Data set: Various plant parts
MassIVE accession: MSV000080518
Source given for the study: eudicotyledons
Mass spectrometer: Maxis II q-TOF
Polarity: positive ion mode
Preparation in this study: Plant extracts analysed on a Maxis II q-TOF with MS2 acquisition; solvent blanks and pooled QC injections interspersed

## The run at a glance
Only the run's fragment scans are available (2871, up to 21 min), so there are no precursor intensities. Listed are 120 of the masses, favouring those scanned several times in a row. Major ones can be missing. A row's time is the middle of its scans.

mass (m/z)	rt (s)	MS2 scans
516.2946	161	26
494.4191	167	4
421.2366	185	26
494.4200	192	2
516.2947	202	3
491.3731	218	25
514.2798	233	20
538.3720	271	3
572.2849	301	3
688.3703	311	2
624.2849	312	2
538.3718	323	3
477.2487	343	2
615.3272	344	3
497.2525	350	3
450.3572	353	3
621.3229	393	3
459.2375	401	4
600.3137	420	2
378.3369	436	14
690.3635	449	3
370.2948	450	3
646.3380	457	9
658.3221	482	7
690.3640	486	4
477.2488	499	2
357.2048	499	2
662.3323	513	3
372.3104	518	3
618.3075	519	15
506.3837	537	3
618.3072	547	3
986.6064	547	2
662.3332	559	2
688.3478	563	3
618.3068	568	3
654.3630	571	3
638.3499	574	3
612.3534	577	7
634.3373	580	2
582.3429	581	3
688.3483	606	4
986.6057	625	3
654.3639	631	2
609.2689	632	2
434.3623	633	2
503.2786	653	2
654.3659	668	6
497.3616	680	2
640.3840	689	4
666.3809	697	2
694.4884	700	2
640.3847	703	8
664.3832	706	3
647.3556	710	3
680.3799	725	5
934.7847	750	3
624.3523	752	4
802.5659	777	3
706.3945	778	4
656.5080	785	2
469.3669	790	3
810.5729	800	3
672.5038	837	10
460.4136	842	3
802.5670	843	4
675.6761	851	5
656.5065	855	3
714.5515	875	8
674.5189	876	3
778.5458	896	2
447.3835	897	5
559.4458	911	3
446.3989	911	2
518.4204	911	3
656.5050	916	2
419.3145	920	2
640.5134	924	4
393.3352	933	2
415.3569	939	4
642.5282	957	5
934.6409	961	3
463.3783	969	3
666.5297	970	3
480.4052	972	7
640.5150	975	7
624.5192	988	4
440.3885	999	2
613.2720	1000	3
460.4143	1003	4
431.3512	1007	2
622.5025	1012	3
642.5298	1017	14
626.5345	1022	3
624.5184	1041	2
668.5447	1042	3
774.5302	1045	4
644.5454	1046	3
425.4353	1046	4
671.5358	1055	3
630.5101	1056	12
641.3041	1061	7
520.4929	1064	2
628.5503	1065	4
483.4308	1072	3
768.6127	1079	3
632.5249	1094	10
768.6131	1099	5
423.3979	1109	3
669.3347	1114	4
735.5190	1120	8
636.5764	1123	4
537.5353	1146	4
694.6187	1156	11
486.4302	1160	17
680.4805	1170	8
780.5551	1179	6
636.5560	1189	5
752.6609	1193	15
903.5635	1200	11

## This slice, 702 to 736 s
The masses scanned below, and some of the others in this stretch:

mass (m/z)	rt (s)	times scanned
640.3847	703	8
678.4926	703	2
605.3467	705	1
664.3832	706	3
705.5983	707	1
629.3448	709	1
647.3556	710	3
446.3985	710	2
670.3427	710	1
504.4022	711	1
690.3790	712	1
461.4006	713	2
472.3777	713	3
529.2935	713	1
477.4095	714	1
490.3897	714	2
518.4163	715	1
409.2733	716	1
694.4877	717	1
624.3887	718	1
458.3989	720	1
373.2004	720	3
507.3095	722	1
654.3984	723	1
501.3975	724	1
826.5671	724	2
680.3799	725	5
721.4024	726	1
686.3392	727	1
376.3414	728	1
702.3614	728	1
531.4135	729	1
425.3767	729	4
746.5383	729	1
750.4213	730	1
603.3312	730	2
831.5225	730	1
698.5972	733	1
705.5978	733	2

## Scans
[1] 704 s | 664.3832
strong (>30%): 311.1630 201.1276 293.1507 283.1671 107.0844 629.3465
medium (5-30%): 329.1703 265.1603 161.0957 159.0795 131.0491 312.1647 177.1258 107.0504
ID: Likely formula C39H50O8 ([M+NH4]+, ion C39H54NO8+). Confidence 0.97.
Assigned peaks: 629.3465: C39H49O7+ loss of H2O + NH3; 311.1630: C20H23O3+; 293.1507: C20H21O2+; 283.1671: C19H23O2+; 201.1276: C14H17O+; 177.1258: C12H17O+; 161.0957: C11H13O+; 159.0795: C11H11O+; 131.0491: C9H7O+; 107.0844: C8H11+

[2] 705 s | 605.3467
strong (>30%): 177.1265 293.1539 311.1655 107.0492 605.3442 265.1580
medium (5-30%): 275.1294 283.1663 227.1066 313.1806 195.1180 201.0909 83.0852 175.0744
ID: Best ion formula, uncertain: C37H49O7+. Confidence 0.64.
Assigned peaks: 605.3442: C37H49O7+ precursor; 313.1806: C20H25O3+; 293.1539: C20H21O2+; 265.1580: C19H21O+; 227.1066: C15H15O2+; 201.0909: C13H13O2+; 177.1265: C12H17O+; 175.0744: C11H11O2+; 107.0492: C7H7O+; 83.0852: C6H11+

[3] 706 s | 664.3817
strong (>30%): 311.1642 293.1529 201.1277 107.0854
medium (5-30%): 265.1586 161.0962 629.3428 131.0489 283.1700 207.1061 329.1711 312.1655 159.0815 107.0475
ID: Likely formula C39H50O8 ([M+NH4]+, ion C39H54NO8+). Confidence 0.97.
Assigned peaks: 629.3428: C39H49O7+ loss of H2O + NH3; 311.1642: C20H23O3+; 293.1529: C20H21O2+; 283.1700: C19H23O2+; 265.1586: C19H21O+; 201.1277: C14H17O+; 161.0962: C11H13O+; 131.0489: C9H7O+; 107.0854: C8H11+

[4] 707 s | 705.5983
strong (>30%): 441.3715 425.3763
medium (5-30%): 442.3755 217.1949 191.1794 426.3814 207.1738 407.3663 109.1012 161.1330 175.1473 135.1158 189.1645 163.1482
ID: Low-mass fragments fit 163.1482 C12H19+, 135.1158 C10H15+, 109.1012 C8H13+.

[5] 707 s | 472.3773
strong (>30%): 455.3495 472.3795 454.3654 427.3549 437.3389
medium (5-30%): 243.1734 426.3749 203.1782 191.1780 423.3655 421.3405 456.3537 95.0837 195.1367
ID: Composition C30H50NO3+; not identified further. Confidence 0.97.
Assigned peaks: 472.3795: C30H50NO3+ precursor; 455.3495: C30H47O3+ loss of NH3; 454.3654: C30H48NO2+ loss of H2O; 437.3389: C30H45O2+ loss of H2O + NH3; 427.3549: C29H47O2+ loss of CH3NO; 243.1734: C17H23O+; 203.1782: C15H23+; 195.1367: C12H19O2+; 191.1780: C14H23+

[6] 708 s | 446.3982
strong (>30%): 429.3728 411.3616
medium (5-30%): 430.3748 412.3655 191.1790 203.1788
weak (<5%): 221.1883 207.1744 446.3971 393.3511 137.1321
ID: Composition C29H52NO2+; not identified further. Confidence 1.00.
Assigned peaks: 446.3971: C29H52NO2+ precursor; 429.3728: C29H49O2+ loss of NH3; 411.3616: C29H47O+ loss of H2O + NH3; 221.1883: C15H25O+; 203.1788: C15H23+; 191.1790: C14H23+

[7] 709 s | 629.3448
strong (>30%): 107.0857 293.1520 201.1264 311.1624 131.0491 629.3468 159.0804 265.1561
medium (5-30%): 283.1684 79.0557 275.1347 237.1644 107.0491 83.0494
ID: Appears at about the same time as scan 1, and the two masses fit one molecule, C39H50O8, as [M+NH4]+ there and [M+H-H2O]+ here. The ion is then C39H49O7+.
Assigned peaks: 629.3468: C39H49O7+ precursor; 311.1624: C20H23O3+; 293.1520: C20H21O2+; 283.1684: C19H23O2+; 265.1561: C19H21O+; 237.1644: C18H21+; 201.1264: C14H17O+; 159.0804: C11H11O+; 131.0491: C9H7O+; 107.0857: C8H11+; 107.0491: C7H7O+; 83.0494: C5H7O+

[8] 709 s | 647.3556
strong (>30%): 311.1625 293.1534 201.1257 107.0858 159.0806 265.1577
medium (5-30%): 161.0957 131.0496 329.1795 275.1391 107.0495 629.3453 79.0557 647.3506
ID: Comes out with scan 1, and together they fit one molecule, C39H50O8, as [M+NH4]+ there and [M+H]+ here. So this ion is probably C39H51O8+.
Assigned peaks: 647.3506: C39H51O8+ precursor; 629.3453: C39H49O7+ loss of H2O; 311.1625: C20H23O3+; 293.1534: C20H21O2+; 265.1577: C19H21O+; 201.1257: C14H17O+; 161.0957: C11H13O+; 159.0806: C11H11O+; 131.0496: C9H7O+; 107.0858: C8H11+; 107.0495: C7H7O+

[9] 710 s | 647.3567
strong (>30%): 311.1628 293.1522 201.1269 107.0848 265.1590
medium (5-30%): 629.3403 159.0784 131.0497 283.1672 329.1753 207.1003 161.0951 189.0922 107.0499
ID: Appears at about the same time as scan 1, and together they fit one molecule, C39H50O8, as [M+NH4]+ there and [M+H]+ here. That would make the ion C39H51O8+.
Assigned peaks: 329.1753: C20H25O4+; 311.1628: C20H23O3+; 293.1522: C20H21O2+; 283.1672: C19H23O2+; 265.1590: C19H21O+; 207.1003: C12H15O3+; 201.1269: C14H17O+; 161.0951: C11H13O+; 131.0497: C9H7O+; 107.0848: C8H11+

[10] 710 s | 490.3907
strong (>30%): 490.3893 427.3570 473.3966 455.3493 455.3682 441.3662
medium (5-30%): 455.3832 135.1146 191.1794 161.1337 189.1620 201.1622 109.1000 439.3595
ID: Composition C30H52NO4+; not identified further. A better scan would help confirm this.

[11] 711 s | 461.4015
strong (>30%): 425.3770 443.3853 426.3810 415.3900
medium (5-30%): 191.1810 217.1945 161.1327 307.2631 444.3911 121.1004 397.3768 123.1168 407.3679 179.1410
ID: Likely formula C30H52O3 ([M+H]+, ion C30H53O3+). Confidence 0.89.
Assigned peaks: 443.3853: C30H51O2+ loss of H2O; 425.3770: C30H49O+ loss of 2 H2O; 415.3900: C29H51O+ loss of CH2O2; 407.3679: C30H47+ loss of 3 H2O; 307.2631: C20H35O2+ loss of C10H18O; 217.1945: C16H25+; 161.1327: C12H17+; 123.1168: C9H15+

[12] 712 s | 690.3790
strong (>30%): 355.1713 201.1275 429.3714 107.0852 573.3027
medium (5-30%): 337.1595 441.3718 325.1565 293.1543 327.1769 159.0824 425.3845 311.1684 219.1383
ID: Low-mass fragments fit 107.0852 C8H11+.

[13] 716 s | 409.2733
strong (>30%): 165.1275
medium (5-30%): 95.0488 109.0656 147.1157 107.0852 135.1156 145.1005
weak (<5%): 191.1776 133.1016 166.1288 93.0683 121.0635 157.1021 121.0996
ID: Best ion formula, uncertain: C27H37O3+. Confidence 0.78.
Assigned peaks: 191.1776: C14H23+; 165.1275: C11H17O+; 147.1157: C11H15+; 145.1005: C11H13+; 135.1156: C10H15+; 107.0852: C8H11+; 95.0488: C6H7O+

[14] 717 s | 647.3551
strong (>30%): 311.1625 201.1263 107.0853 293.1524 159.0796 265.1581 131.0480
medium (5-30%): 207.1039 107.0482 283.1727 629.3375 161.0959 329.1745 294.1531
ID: This mass peaks at the same time as that of scan 1, and together they fit one molecule, C39H50O8, as [M+NH4]+ there and [M+H]+ here. So this ion is probably C39H51O8+.
Assigned peaks: 329.1745: C20H25O4+; 311.1625: C20H23O3+; 293.1524: C20H21O2+; 283.1727: C12H27O7+; 265.1581: C19H21O+; 201.1263: C14H17O+; 161.0959: C11H13O+; 159.0796: C11H11O+; 131.0480: C9H7O+; 107.0853: C8H11+; 107.0482: C7H7O+

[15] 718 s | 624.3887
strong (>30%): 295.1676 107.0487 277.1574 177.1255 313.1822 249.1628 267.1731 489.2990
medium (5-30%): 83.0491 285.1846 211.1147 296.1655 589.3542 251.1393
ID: Best ion formula, uncertain: C37H54NO7+. Confidence 0.54.
Assigned peaks: 489.2990: C32H41O4+ loss of C5H13NO3; 313.1822: C23H23N+•; 295.1676: C20H23O2+; 285.1846: C19H25O2+; 277.1574: C20H21O+; 267.1731: C19H23O+; 249.1628: C19H21+; 107.0487: C7H7O+; 83.0491: C5H7O+

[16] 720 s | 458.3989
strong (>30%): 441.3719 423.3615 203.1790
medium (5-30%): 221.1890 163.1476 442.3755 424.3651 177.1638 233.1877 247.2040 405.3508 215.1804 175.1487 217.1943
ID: Composition C30H52NO2+; not identified further. Confidence 1.00.
Assigned peaks: 441.3719: C30H49O2+ loss of NH3; 423.3615: C30H47O+ loss of H2O + NH3; 405.3508: C30H45+ loss of 2 H2O + NH3; 247.2040: C17H27O+; 233.1877: C16H25O+; 221.1890: C15H25O+; 217.1943: C16H25+; 203.1790: C15H23+; 177.1638: C13H21+; 163.1476: C12H19+

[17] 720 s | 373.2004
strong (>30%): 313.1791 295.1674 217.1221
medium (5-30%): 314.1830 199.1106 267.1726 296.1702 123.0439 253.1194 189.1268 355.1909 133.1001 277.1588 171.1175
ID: Likely formula C22H28O5 ([M+H]+, ion C22H29O5+). Confidence 0.83.
Assigned peaks: 355.1909: C22H27O4+ loss of H2O; 313.1791: C20H25O3+ loss of C2H4O2; 295.1674: C20H23O2+ loss of C2H6O3; 277.1588: C20H21O+; 267.1726: C19H23O+ loss of C3H6O4; 217.1221: C14H17O2+ loss of C8H12O3; 199.1106: C14H15O+ loss of C8H14O4; 189.1268: C13H17O+ loss of C9H12O4; 123.0439: C7H7O2+

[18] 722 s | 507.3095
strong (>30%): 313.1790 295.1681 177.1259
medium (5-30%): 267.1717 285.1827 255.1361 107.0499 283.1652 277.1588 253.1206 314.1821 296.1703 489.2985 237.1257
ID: Composition C32H43O5+; not identified further. Confidence 0.91.
Assigned peaks: 489.2985: C32H41O4+ loss of H2O; 313.1790: C20H25O3+ loss of C12H18O2; 295.1681: C20H23O2+; 285.1827: C19H25O2+; 277.1588: C20H21O+; 267.1717: C19H23O+; 255.1361: C17H19O2+; 253.1206: C17H17O2+; 237.1257: C17H17O+; 177.1259: C12H17O+

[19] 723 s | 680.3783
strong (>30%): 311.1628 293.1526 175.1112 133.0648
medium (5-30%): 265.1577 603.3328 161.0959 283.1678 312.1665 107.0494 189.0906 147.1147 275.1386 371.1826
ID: Likely formula C39H50O9 ([M+NH4]+, ion C39H54NO9+). Confidence 0.95.
Assigned peaks: 603.3328: C37H47O7+ loss of C2H7NO2; 371.1826: C22H27O5+; 311.1628: C20H23O3+; 293.1526: C20H21O2+; 283.1678: C19H23O2+; 265.1577: C19H21O+; 189.0906: C12H13O2+; 175.1112: C12H15O+; 161.0959: C11H13O+; 133.0648: C9H9O+; 107.0494: C7H7O+

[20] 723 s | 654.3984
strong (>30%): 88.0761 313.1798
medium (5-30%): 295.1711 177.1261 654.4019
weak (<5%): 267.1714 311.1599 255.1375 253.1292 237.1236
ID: Best ion formula, uncertain: C38H56NO8+. Confidence 0.51.
Assigned peaks: 654.4019: C38H56NO8+ precursor; 313.1798: C20H25O3+; 177.1261: C12H17O+; 88.0761: C4H10NO+

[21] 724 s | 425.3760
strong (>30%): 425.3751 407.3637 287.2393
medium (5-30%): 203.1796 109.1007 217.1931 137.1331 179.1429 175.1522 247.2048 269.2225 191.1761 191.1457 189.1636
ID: Composition C30H49O+; not identified further. Confidence 1.00.
Assigned peaks: 425.3751: C30H49O+ precursor; 407.3637: C30H47+ loss of H2O; 247.2048: C17H27O+ loss of C13H22; 217.1931: C16H25+; 203.1796: C15H23+; 189.1636: C14H21+; 179.1429: C12H19O+; 109.1007: C8H13+

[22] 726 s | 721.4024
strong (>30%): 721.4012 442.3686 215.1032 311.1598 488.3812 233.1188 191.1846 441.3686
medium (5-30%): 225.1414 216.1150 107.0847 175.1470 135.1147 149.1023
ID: Best ion formula, uncertain: C41H57N2O9+. This ion alone may not settle the call. Confidence 0.80.
Assigned peaks: 721.4012: C41H57N2O9+ precursor; 442.3686: C29H48NO2+; 311.1598: C15H23N2O5+; 233.1188: C17H15N+•; 216.1150: C14H16O2+•; 215.1032: C9H15N2O4+; 175.1470: C13H19+; 107.0847: C8H11+

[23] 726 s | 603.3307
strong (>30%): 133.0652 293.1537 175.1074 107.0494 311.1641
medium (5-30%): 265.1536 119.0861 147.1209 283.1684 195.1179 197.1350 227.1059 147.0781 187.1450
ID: Low-mass fragments fit 119.0861 C9H11+, 107.0494 C7H7O+.

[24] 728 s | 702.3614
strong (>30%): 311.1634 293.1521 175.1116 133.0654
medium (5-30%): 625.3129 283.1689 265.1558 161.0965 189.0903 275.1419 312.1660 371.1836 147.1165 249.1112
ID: Composition C39H53NNaO9+; not identified further. This ion alone may not settle the call. Confidence 0.94.
Assigned peaks: 311.1634: C20H23O3+; 293.1521: C20H21O2+; 283.1689: C19H23O2+; 275.1419: C20H19O+; 265.1558: C17H22NaO+; 249.1112: C14H17O4+; 189.0903: C12H13O2+; 175.1116: C12H15O+; 161.0965: C11H13O+; 147.1165: C11H15+; 133.0654: C9H9O+

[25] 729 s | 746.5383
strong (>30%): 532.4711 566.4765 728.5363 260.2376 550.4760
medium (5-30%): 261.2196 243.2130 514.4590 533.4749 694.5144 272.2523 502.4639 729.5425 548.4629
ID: Likely formula C40H75NO11 ([M+H]+, ion C40H76NO11+). Confidence 0.85.
Assigned peaks: 566.4765: C34H64NO5+ loss of C6H12O6; 550.4760: C38H62O2+•; 532.4711: C34H62NO3+; 261.2196: C18H29O+; 260.2376: C18H30N+

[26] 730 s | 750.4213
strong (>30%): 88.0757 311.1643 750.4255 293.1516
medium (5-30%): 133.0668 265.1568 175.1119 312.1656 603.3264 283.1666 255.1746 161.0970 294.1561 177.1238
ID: Low-mass fragments fit 88.0757 C4H10NO+.

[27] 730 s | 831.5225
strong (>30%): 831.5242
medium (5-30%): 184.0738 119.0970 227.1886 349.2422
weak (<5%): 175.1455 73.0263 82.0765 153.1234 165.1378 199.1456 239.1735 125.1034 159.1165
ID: Low-mass fragments fit 165.1378 C10H17N2+, 159.1165 C12H15+.

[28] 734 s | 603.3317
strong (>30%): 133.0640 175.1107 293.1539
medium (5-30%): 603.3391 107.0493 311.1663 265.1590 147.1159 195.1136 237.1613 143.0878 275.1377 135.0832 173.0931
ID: Low-mass fragments fit 147.1159 C11H15+, 107.0493 C7H7O+.

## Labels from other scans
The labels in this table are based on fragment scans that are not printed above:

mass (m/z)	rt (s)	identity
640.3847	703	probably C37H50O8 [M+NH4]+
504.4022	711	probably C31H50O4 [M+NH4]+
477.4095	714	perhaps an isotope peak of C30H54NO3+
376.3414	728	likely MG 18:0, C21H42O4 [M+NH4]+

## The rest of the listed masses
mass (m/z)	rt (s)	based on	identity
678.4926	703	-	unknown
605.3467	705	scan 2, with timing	probably [M+H-H2O]+ of the molecule that gives 640.3847 (C37H50O8)
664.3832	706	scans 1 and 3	probably C39H50O8 [M+NH4]+
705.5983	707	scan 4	unknown
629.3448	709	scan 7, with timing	probably [M+H-H2O]+ of the molecule that gives 664.3832 (C39H50O8)
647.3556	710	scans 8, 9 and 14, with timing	probably [M+H]+ of the molecule that gives 664.3832 (C39H50O8)
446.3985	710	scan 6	C29H52NO2+
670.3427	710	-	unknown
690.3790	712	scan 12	unknown
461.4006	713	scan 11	probably C30H52O3 [M+H]+
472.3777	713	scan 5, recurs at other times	C30H50NO3+ (perhaps background, or a peak's tail)
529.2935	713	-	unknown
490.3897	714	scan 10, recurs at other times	probably C30H52NO4+ (perhaps background, or a peak's tail)
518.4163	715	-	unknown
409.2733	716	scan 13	tentatively C27H37O3+
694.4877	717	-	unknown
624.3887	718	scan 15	tentatively C37H54NO7+
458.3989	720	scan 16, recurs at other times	C30H52NO2+ (perhaps background, or a peak's tail)
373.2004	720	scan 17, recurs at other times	probably C22H28O5 [M+H]+ (perhaps background, or a peak's tail)
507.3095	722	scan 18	C32H43O5+
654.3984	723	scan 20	tentatively C38H56NO8+
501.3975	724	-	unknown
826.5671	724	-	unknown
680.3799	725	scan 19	probably C39H50O9 [M+NH4]+
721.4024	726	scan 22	tentatively C41H57N2O9+
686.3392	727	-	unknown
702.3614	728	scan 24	probably C39H53NNaO9+
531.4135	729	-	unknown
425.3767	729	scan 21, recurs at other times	C30H49O+ (perhaps background, or a peak's tail)
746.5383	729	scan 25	probably C40H75NO11 [M+H]+
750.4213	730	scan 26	unknown
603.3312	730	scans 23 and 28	unknown
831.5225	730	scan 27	unknown
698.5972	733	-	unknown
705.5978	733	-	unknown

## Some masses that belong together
- At 703 s, 2 masses probably come from one molecule, C37H50O8: 640.3847 [M+NH4]+ and 605.3467 [M+H-H2O]+.
- At 706 s, 3 masses probably come from one molecule, C39H50O8: 664.3832 [M+NH4]+, 647.3556 [M+H]+ and 629.3448 [M+H-H2O]+.